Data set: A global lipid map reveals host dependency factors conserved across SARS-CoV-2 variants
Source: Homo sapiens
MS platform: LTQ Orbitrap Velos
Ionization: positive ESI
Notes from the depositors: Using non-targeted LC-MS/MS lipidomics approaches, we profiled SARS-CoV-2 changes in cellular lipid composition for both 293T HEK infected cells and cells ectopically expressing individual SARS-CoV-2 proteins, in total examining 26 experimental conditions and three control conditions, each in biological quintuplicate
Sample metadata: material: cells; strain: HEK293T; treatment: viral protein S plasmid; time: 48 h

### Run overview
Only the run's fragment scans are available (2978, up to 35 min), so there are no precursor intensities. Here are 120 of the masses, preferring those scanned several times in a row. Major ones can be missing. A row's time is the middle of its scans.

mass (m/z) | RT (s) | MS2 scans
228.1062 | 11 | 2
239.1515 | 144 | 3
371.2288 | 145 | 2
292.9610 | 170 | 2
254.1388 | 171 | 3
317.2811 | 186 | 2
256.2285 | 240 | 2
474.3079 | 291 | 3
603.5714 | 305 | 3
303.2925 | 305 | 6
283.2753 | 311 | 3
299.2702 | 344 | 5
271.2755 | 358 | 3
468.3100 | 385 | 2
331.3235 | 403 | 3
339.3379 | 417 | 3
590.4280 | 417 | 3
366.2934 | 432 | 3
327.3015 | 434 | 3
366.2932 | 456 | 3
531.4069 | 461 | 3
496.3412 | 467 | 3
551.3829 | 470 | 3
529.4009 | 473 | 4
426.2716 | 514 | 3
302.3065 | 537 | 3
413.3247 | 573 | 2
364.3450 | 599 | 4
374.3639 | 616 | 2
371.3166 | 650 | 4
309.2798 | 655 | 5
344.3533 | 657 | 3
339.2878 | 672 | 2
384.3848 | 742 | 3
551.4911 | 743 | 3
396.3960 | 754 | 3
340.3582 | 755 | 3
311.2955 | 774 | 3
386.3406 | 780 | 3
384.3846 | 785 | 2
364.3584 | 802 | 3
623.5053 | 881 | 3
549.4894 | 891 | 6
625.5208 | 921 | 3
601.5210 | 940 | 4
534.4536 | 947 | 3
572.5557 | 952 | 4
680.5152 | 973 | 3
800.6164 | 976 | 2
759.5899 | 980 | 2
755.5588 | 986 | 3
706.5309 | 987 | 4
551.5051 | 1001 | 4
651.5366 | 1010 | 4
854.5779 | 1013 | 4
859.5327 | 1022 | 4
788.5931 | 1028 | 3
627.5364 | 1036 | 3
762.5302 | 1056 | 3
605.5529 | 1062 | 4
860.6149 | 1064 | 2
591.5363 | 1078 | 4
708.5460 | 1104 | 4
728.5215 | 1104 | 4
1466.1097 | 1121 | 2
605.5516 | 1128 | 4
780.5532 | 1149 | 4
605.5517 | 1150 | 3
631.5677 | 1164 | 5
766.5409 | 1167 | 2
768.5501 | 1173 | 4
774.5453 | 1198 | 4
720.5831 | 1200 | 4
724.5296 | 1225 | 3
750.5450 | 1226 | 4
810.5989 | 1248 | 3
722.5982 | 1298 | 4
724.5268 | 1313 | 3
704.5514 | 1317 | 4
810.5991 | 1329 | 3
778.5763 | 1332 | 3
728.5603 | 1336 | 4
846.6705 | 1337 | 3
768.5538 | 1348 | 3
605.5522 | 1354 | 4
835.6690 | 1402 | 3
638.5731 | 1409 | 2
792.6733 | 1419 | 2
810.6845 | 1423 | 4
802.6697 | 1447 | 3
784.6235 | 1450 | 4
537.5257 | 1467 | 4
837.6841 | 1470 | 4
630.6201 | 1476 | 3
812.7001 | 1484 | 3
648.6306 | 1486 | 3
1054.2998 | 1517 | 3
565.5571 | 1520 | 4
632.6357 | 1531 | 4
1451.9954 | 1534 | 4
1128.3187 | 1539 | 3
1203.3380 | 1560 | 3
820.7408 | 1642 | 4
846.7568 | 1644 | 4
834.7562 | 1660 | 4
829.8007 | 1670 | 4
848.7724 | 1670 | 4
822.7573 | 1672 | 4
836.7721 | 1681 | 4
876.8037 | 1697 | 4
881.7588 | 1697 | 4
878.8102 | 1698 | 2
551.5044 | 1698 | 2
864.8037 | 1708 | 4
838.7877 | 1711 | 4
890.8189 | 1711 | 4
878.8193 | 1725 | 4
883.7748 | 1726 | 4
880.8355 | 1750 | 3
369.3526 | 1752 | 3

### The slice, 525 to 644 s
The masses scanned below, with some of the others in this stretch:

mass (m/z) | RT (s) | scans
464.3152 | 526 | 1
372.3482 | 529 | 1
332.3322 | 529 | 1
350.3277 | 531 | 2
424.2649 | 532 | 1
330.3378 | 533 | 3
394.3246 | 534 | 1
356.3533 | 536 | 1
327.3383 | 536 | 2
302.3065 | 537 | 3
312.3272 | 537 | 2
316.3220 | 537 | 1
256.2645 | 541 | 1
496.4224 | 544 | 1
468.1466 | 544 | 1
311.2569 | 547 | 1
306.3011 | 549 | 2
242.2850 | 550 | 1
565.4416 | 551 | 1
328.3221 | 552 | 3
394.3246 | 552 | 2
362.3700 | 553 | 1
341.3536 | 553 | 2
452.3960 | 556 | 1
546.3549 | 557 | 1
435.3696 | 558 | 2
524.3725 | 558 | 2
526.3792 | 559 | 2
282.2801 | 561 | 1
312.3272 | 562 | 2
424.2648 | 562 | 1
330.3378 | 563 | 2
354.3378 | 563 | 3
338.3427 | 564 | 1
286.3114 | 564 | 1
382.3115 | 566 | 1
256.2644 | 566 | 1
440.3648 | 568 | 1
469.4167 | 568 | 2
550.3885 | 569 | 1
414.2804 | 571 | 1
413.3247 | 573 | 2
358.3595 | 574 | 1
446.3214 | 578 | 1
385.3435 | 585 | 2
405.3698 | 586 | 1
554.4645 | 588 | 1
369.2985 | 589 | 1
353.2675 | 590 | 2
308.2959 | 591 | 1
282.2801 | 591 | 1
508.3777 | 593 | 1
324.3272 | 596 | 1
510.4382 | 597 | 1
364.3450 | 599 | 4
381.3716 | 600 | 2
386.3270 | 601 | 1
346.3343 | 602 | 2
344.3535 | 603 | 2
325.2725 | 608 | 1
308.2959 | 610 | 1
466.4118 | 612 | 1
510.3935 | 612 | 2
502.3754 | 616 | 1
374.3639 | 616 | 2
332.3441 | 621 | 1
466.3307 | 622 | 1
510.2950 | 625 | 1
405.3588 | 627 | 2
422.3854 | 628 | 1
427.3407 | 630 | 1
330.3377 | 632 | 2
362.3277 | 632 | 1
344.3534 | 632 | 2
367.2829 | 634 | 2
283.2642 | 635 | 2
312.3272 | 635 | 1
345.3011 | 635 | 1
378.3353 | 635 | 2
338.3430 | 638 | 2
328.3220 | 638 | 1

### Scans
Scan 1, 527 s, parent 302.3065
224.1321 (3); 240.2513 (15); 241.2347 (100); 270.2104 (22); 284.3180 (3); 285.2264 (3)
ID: Best ion formula, uncertain: C18H40NO2+. Some main peaks are unassigned, so the spectrum may be mixed.

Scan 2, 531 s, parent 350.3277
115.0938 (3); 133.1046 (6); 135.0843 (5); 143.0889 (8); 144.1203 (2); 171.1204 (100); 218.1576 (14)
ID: Best ion formula, uncertain: C19H44NO4+. Another ion of the same compound would help confirm this. Some main peaks are unassigned, so the spectrum may be mixed.

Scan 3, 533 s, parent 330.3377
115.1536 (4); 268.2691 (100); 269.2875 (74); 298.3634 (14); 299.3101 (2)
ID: Composition C20H44NO2+; not identified further. Some main peaks are unassigned, so the spectrum may be mixed.

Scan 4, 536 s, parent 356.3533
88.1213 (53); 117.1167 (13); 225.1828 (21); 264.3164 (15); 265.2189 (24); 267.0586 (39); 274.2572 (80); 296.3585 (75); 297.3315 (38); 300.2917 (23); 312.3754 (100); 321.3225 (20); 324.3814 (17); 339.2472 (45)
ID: Best ion formula, uncertain: C22H46NO2+. Some main peaks are unassigned, so the spectrum may be mixed.

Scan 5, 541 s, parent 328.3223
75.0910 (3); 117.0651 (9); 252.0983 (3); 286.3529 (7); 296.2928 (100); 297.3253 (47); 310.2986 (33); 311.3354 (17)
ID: Best ion formula, uncertain: C20H42NO2+.

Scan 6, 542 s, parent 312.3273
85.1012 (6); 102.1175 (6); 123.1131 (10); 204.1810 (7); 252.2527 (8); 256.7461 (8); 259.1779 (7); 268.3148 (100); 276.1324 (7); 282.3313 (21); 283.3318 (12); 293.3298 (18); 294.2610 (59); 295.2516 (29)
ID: Best ion formula, uncertain: C20H42NO+. This scan alone may not settle the call. Some main peaks are unassigned, so the spectrum may be mixed.

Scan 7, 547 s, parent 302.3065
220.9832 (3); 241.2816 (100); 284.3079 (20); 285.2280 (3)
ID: Composition C18H40NO2+; not identified further. Some main peaks are unassigned, so the spectrum may be mixed.

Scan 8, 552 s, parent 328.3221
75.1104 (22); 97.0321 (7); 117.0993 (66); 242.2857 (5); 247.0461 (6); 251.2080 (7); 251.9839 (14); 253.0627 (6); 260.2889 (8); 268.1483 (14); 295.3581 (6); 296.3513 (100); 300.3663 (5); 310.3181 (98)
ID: Best ion formula, uncertain: C20H42NO2+. Some main peaks are unassigned, so the spectrum may be mixed.

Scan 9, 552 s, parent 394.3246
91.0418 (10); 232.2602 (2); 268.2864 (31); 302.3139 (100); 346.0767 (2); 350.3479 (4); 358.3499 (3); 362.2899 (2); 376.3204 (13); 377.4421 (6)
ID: Composition C25H45ClN+; not identified further. This scan alone may not settle the call. Some main peaks are unassigned, so the spectrum may be mixed.

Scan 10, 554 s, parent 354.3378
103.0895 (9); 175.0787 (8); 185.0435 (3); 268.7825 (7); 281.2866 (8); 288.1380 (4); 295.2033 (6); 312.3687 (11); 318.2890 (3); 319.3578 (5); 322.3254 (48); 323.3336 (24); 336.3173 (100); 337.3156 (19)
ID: Best ion formula, uncertain: C22H44NO2+. Some main peaks are unassigned, so the spectrum may be mixed.

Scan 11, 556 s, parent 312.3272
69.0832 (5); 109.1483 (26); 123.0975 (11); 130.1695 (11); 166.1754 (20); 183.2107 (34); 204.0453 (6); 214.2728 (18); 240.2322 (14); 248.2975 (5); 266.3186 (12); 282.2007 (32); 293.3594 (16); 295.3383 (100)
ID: Best ion formula, uncertain: C20H42NO+. This scan alone may not settle the call. Some main peaks are unassigned, so the spectrum may be mixed.

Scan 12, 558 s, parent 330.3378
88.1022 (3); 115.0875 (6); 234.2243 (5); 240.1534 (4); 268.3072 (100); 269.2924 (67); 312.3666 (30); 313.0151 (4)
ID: Best ion formula, uncertain: C20H44NO2+. Some main peaks are unassigned, so the spectrum may be mixed.

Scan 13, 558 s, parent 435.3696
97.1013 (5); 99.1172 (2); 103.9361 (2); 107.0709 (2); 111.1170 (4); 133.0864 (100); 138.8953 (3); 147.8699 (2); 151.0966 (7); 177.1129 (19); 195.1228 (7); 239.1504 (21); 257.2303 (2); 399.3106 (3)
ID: [M+H]+ of C24H50O6; a weak lead is CCCCCCCCCCCCCCOCCOCCOCCOCCOCCO or something close to it. Class: Organooxygen compounds.
Annotated peaks: m/z 97.1013 C7H13+; m/z 151.0966 C6H15O4+; m/z 195.1228 C8H19O5+; m/z 239.1504 C10H23O6+

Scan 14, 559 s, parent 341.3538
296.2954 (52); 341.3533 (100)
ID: Ion C21H45N2O+, likely [M+H]+ of C21H44N2O; structure open. Class: Fatty Acyls.
Annotated peaks: m/z 296.2954 C19H38NO+ loss of C2H7N; m/z 341.3533 C21H45N2O+ (precursor)
Candidates for C21H44N2O [M+H]+, with the chance of each: 0.48 N-[3-(dimethylamino)propyl]hexadecanamide, CCCCCCCCCCCCCCCC(=O)NCCCN(C)C; 0.08 N-[2-(dimethylamino)ethyl]heptadecanamide, CCCCCCCCCCCCCCCCC(=O)NCCN(C)C; 0.04 N-[2-(dimethylamino)ethyl]-N-methylhexadecanamide, CCCCCCCCCCCCCCCC(=O)N(C)CCN(C)C; 0.40 something else

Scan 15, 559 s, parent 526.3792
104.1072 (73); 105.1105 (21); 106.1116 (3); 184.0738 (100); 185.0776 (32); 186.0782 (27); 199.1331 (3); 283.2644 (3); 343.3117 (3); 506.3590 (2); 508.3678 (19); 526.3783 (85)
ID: Composition C26H55NO7P+; not identified further. Class: Glycerophospholipids. The selected precursor is its M+2 isotope peak.

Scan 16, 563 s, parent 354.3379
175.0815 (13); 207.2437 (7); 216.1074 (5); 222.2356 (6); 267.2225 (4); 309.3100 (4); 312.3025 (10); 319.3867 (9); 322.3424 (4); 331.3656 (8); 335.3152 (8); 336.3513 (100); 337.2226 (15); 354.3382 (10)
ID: Best ion formula, uncertain: C22H44NO2+. This scan alone may not settle the call. Some main peaks are unassigned, so the spectrum may be mixed.

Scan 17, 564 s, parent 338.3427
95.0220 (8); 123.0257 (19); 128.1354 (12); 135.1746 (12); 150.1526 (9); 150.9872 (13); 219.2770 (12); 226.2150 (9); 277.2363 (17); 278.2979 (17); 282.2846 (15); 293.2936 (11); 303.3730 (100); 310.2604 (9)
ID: Best ion formula, uncertain: C22H44NO+. This scan alone may not settle the call. Some main peaks are unassigned, so the spectrum may be mixed.

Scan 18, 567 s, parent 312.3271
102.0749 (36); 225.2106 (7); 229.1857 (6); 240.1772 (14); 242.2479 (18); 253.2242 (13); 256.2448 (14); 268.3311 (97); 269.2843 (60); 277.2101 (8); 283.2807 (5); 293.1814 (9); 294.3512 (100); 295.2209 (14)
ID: Best ion formula, uncertain: C20H42NO+. Some main peaks are unassigned, so the spectrum may be mixed.

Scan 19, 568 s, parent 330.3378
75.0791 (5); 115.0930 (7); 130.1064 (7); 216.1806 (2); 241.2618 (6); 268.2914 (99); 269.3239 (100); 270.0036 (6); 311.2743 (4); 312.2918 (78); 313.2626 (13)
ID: Best ion formula, uncertain: C20H44NO2+. This scan alone may not settle the call. Some main peaks are unassigned, so the spectrum may be mixed.

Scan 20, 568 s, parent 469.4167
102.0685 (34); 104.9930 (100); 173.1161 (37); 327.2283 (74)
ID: Composition C31H53N2O+; not identified further. This scan alone may not settle the call.

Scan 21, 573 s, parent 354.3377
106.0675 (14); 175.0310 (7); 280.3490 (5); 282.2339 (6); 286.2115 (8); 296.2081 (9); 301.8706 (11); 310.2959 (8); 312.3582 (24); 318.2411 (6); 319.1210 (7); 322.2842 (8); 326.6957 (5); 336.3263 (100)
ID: Ion C22H44NO2+, likely [M+H]+ of C22H43NO2; structure open.
Annotated peaks: m/z 336.3263 C22H42NO+ loss of H2O

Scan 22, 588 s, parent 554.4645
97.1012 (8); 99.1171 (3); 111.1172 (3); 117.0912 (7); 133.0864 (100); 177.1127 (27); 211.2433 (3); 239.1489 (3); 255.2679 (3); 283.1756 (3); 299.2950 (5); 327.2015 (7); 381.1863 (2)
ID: Ion C29H64NO8+, likely [M+NH4]+ of C29H60O8; structure open. Class: Organooxygen compounds.
Annotated peaks: m/z 97.1012 C7H13+; m/z 117.0912 C6H13O2+; m/z 299.2950 C19H39O2+; m/z 327.2015 C14H31O8+
Candidates for C29H60O8 [M+NH4]+, with the chance of each: 0.53 CCCCCCCCCCCCCCCOCCOCCOCCOCCOCCOCCOCCO; 0.47 something else

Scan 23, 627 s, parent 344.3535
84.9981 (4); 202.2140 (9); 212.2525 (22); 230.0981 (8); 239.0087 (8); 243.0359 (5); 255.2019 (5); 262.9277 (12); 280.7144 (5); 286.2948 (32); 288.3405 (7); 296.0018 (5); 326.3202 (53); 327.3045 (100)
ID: Best ion formula, uncertain: C21H46NO2+. Some main peaks are unassigned, so the spectrum may be mixed.

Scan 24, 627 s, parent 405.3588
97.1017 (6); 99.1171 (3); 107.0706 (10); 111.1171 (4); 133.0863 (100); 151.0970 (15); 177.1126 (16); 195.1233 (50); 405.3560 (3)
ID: Ion C23H49O5+, likely [M+H]+ of C23H48O5; structure open. Class: Organooxygen compounds.
Annotated peaks: m/z 97.1017 C7H13+; m/z 107.0706 C4H11O3+; m/z 151.0970 C6H15O4+; m/z 195.1233 C8H19O5+; m/z 405.3560 C23H49O5+ (precursor)

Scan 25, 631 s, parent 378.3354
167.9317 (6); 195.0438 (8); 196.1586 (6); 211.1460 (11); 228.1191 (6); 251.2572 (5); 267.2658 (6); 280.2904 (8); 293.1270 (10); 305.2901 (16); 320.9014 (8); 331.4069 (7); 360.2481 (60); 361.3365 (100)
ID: Composition C22H45NNaO2+; not identified further. Another ion of the same compound would help confirm this. Some main peaks are unassigned, so the spectrum may be mixed.

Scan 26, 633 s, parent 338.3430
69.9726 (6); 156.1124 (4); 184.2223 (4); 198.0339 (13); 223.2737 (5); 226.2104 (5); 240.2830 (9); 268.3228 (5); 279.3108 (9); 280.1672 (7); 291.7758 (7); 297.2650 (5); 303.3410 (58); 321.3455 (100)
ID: Best ion formula, uncertain: C22H44NO+. This scan alone may not settle the call. Some main peaks are unassigned, so the spectrum may be mixed.

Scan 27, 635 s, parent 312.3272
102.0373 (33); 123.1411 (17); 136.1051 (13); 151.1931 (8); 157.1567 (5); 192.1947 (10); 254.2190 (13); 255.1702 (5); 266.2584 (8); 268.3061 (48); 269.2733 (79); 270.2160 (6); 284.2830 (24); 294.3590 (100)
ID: Composition C20H42NO+; not identified further. Another ion of the same compound would help confirm this. Some main peaks are unassigned, so the spectrum may be mixed.

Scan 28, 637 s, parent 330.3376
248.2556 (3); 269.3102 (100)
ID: Composition C20H44NO2+; not identified further.

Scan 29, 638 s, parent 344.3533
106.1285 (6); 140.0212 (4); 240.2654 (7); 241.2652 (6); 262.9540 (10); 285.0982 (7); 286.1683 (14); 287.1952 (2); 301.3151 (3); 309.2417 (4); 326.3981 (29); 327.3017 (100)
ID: Best ion formula, uncertain: C21H46NO2+. Some main peaks are unassigned, so the spectrum may be mixed.

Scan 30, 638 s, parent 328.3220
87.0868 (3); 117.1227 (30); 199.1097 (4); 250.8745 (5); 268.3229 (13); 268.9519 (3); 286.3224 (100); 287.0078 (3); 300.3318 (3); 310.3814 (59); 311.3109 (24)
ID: Best ion formula, uncertain: C20H42NO2+.

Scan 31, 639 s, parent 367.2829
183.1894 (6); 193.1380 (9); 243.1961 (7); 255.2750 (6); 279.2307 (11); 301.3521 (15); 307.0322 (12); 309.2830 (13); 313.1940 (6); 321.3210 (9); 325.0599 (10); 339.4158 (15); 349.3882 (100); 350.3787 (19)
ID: Composition C20H40NaO4+; not identified further. Another ion of the same compound would help confirm this. Some main peaks are unassigned, so the spectrum may be mixed.

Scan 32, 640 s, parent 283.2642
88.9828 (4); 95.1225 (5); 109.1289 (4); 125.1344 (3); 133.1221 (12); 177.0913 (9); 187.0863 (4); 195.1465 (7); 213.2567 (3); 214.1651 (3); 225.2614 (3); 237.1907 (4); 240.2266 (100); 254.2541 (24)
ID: Best ion formula, uncertain: C18H35O2+. Some main peaks are unassigned, so the spectrum may be mixed.

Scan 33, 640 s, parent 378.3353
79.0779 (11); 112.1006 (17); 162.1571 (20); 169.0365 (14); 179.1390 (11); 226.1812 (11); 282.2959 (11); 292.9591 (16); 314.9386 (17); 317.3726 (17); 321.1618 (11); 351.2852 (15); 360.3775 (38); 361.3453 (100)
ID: Composition C22H45NNaO2+; not identified further. Another ion of the same compound would help confirm this. Some main peaks are unassigned, so the spectrum may be mixed.

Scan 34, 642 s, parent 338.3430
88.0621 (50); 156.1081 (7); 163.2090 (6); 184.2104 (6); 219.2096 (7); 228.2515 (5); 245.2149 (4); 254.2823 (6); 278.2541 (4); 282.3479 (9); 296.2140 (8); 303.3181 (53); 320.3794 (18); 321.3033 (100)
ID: Best ion formula, uncertain: C22H44NO+. Some main peaks are unassigned, so the spectrum may be mixed.

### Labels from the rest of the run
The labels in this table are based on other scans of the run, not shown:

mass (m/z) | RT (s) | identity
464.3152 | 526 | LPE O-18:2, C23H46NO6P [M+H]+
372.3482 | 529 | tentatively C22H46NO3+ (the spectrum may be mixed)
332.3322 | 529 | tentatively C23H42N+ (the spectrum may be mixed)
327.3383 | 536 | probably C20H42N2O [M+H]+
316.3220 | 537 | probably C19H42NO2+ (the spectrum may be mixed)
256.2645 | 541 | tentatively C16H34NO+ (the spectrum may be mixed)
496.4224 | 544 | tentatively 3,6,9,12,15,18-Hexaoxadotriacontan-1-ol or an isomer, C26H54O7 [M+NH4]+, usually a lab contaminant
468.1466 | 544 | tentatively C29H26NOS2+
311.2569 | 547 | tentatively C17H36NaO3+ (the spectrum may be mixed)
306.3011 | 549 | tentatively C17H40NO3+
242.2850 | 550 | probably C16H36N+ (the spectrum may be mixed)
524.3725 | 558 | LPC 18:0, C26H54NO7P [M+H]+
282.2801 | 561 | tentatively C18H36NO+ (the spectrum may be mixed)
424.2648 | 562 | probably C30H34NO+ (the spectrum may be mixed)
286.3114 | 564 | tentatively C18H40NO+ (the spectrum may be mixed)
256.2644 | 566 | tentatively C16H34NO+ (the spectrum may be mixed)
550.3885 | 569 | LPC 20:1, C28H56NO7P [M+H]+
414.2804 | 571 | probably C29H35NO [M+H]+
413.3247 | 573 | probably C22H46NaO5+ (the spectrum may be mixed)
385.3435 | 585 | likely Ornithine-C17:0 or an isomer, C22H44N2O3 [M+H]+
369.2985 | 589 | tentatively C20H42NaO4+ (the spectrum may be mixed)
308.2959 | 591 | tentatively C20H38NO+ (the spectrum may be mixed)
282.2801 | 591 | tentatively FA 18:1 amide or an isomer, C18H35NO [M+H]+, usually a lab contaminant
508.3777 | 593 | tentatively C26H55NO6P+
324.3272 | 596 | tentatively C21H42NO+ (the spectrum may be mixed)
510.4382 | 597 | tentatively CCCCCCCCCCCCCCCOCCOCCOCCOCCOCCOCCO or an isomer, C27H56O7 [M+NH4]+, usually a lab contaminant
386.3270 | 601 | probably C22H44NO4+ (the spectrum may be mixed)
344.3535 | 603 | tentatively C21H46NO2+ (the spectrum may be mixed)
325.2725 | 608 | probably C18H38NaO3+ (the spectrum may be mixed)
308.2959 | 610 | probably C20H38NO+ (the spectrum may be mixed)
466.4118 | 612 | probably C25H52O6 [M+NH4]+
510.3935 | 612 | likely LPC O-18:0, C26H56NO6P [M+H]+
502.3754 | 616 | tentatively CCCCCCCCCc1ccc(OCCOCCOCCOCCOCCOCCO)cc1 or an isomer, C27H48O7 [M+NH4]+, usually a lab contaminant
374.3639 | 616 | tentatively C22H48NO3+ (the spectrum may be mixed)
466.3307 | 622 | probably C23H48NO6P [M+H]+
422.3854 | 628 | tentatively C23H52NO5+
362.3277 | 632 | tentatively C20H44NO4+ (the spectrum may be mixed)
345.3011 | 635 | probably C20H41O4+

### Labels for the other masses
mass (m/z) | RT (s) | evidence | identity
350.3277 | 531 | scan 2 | tentatively C19H44NO4+ (the spectrum may be mixed)
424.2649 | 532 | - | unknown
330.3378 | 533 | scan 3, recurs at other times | probably C20H44NO2+ (the spectrum may be mixed) (perhaps background, or a peak's tail)
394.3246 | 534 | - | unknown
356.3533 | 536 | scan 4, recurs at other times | tentatively C22H46NO2+ (the spectrum may be mixed) (perhaps background, or a peak's tail)
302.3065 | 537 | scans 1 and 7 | tentatively C18H40NO2+ (the spectrum may be mixed)
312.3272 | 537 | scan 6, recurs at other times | tentatively C20H42NO+ (the spectrum may be mixed) (perhaps background, or a peak's tail)
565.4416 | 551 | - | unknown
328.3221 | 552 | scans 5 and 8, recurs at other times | tentatively C20H42NO2+ (perhaps background, or a peak's tail)
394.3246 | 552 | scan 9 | probably C25H45ClN+ (the spectrum may be mixed)
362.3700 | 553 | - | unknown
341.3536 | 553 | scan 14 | probably C21H44N2O [M+H]+
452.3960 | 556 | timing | probably [M+NH4]+ of the molecule that gives 435.3696 (tentatively CCCCCCCCCCCCCCOCCOCCOCCOCCOCCO or an isomer), usually a lab contaminant
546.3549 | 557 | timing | probably [M+Na]+ of the molecule that gives 524.3725 (LPC 18:0)
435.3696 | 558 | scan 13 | tentatively CCCCCCCCCCCCCCOCCOCCOCCOCCOCCO or an isomer, C24H50O6 [M+H]+, usually a lab contaminant
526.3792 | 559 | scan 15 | perhaps an isotope peak of C26H55NO7P+
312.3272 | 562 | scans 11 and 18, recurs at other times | tentatively C20H42NO+ (the spectrum may be mixed) (perhaps background, or a peak's tail)
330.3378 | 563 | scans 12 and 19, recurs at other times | tentatively C20H44NO2+ (the spectrum may be mixed) (perhaps background, or a peak's tail)
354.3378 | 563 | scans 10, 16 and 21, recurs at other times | probably C22H43NO2 [M+H]+ (perhaps background, or a peak's tail)
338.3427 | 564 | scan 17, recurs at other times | tentatively C22H44NO+ (the spectrum may be mixed) (perhaps background, or a peak's tail)
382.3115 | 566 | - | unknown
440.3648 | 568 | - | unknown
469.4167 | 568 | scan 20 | probably C31H53N2O+
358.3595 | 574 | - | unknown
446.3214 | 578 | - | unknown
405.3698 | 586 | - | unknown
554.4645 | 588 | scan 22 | probably C29H60O8 [M+NH4]+
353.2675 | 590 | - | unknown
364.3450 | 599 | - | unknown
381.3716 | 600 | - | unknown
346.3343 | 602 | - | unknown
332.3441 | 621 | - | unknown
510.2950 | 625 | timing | probably [M+2Na-H]+ of the molecule that gives 466.3307 (C23H48NO6P)
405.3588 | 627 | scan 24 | probably C23H48O5 [M+H]+
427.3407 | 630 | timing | probably [M+Na]+ of the molecule that gives 405.3588 (C23H48O5)
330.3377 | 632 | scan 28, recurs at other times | probably C20H44NO2+ (perhaps background, or a peak's tail)
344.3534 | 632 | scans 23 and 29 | tentatively C21H46NO2+ (the spectrum may be mixed)
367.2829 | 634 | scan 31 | probably C20H40NaO4+ (the spectrum may be mixed)
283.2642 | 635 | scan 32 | tentatively C18H35O2+ (the spectrum may be mixed)
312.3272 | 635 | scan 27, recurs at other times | probably C20H42NO+ (the spectrum may be mixed) (perhaps background, or a peak's tail)
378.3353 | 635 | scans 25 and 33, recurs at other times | probably C22H45NNaO2+ (the spectrum may be mixed) (perhaps background, or a peak's tail)
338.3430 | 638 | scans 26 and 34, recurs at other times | tentatively C22H44NO+ (the spectrum may be mixed) (perhaps background, or a peak's tail)
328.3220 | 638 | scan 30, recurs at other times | tentatively C20H42NO2+ (perhaps background, or a peak's tail)

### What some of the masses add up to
- At 558 s, 2 masses probably come from one molecule, tentatively CCCCCCCCCCCCCCOCCOCCOCCOCCOCCO or an isomer (C24H50O6), usually a lab contaminant: 435.3696 [M+H]+ and 452.3960 [M+NH4]+.
- At 558 s, 2 masses probably come from one molecule, LPC 18:0 (C26H54NO7P): 524.3725 [M+H]+ and 546.3549 [M+Na]+.
- At 622 s, 2 masses probably come from one molecule, C23H48NO6P: 466.3307 [M+H]+ and 510.2950 [M+2Na-H]+.
- At 627 s, 2 masses probably come from one molecule, C23H48O5: 405.3588 [M+H]+ and 427.3407 [M+Na]+.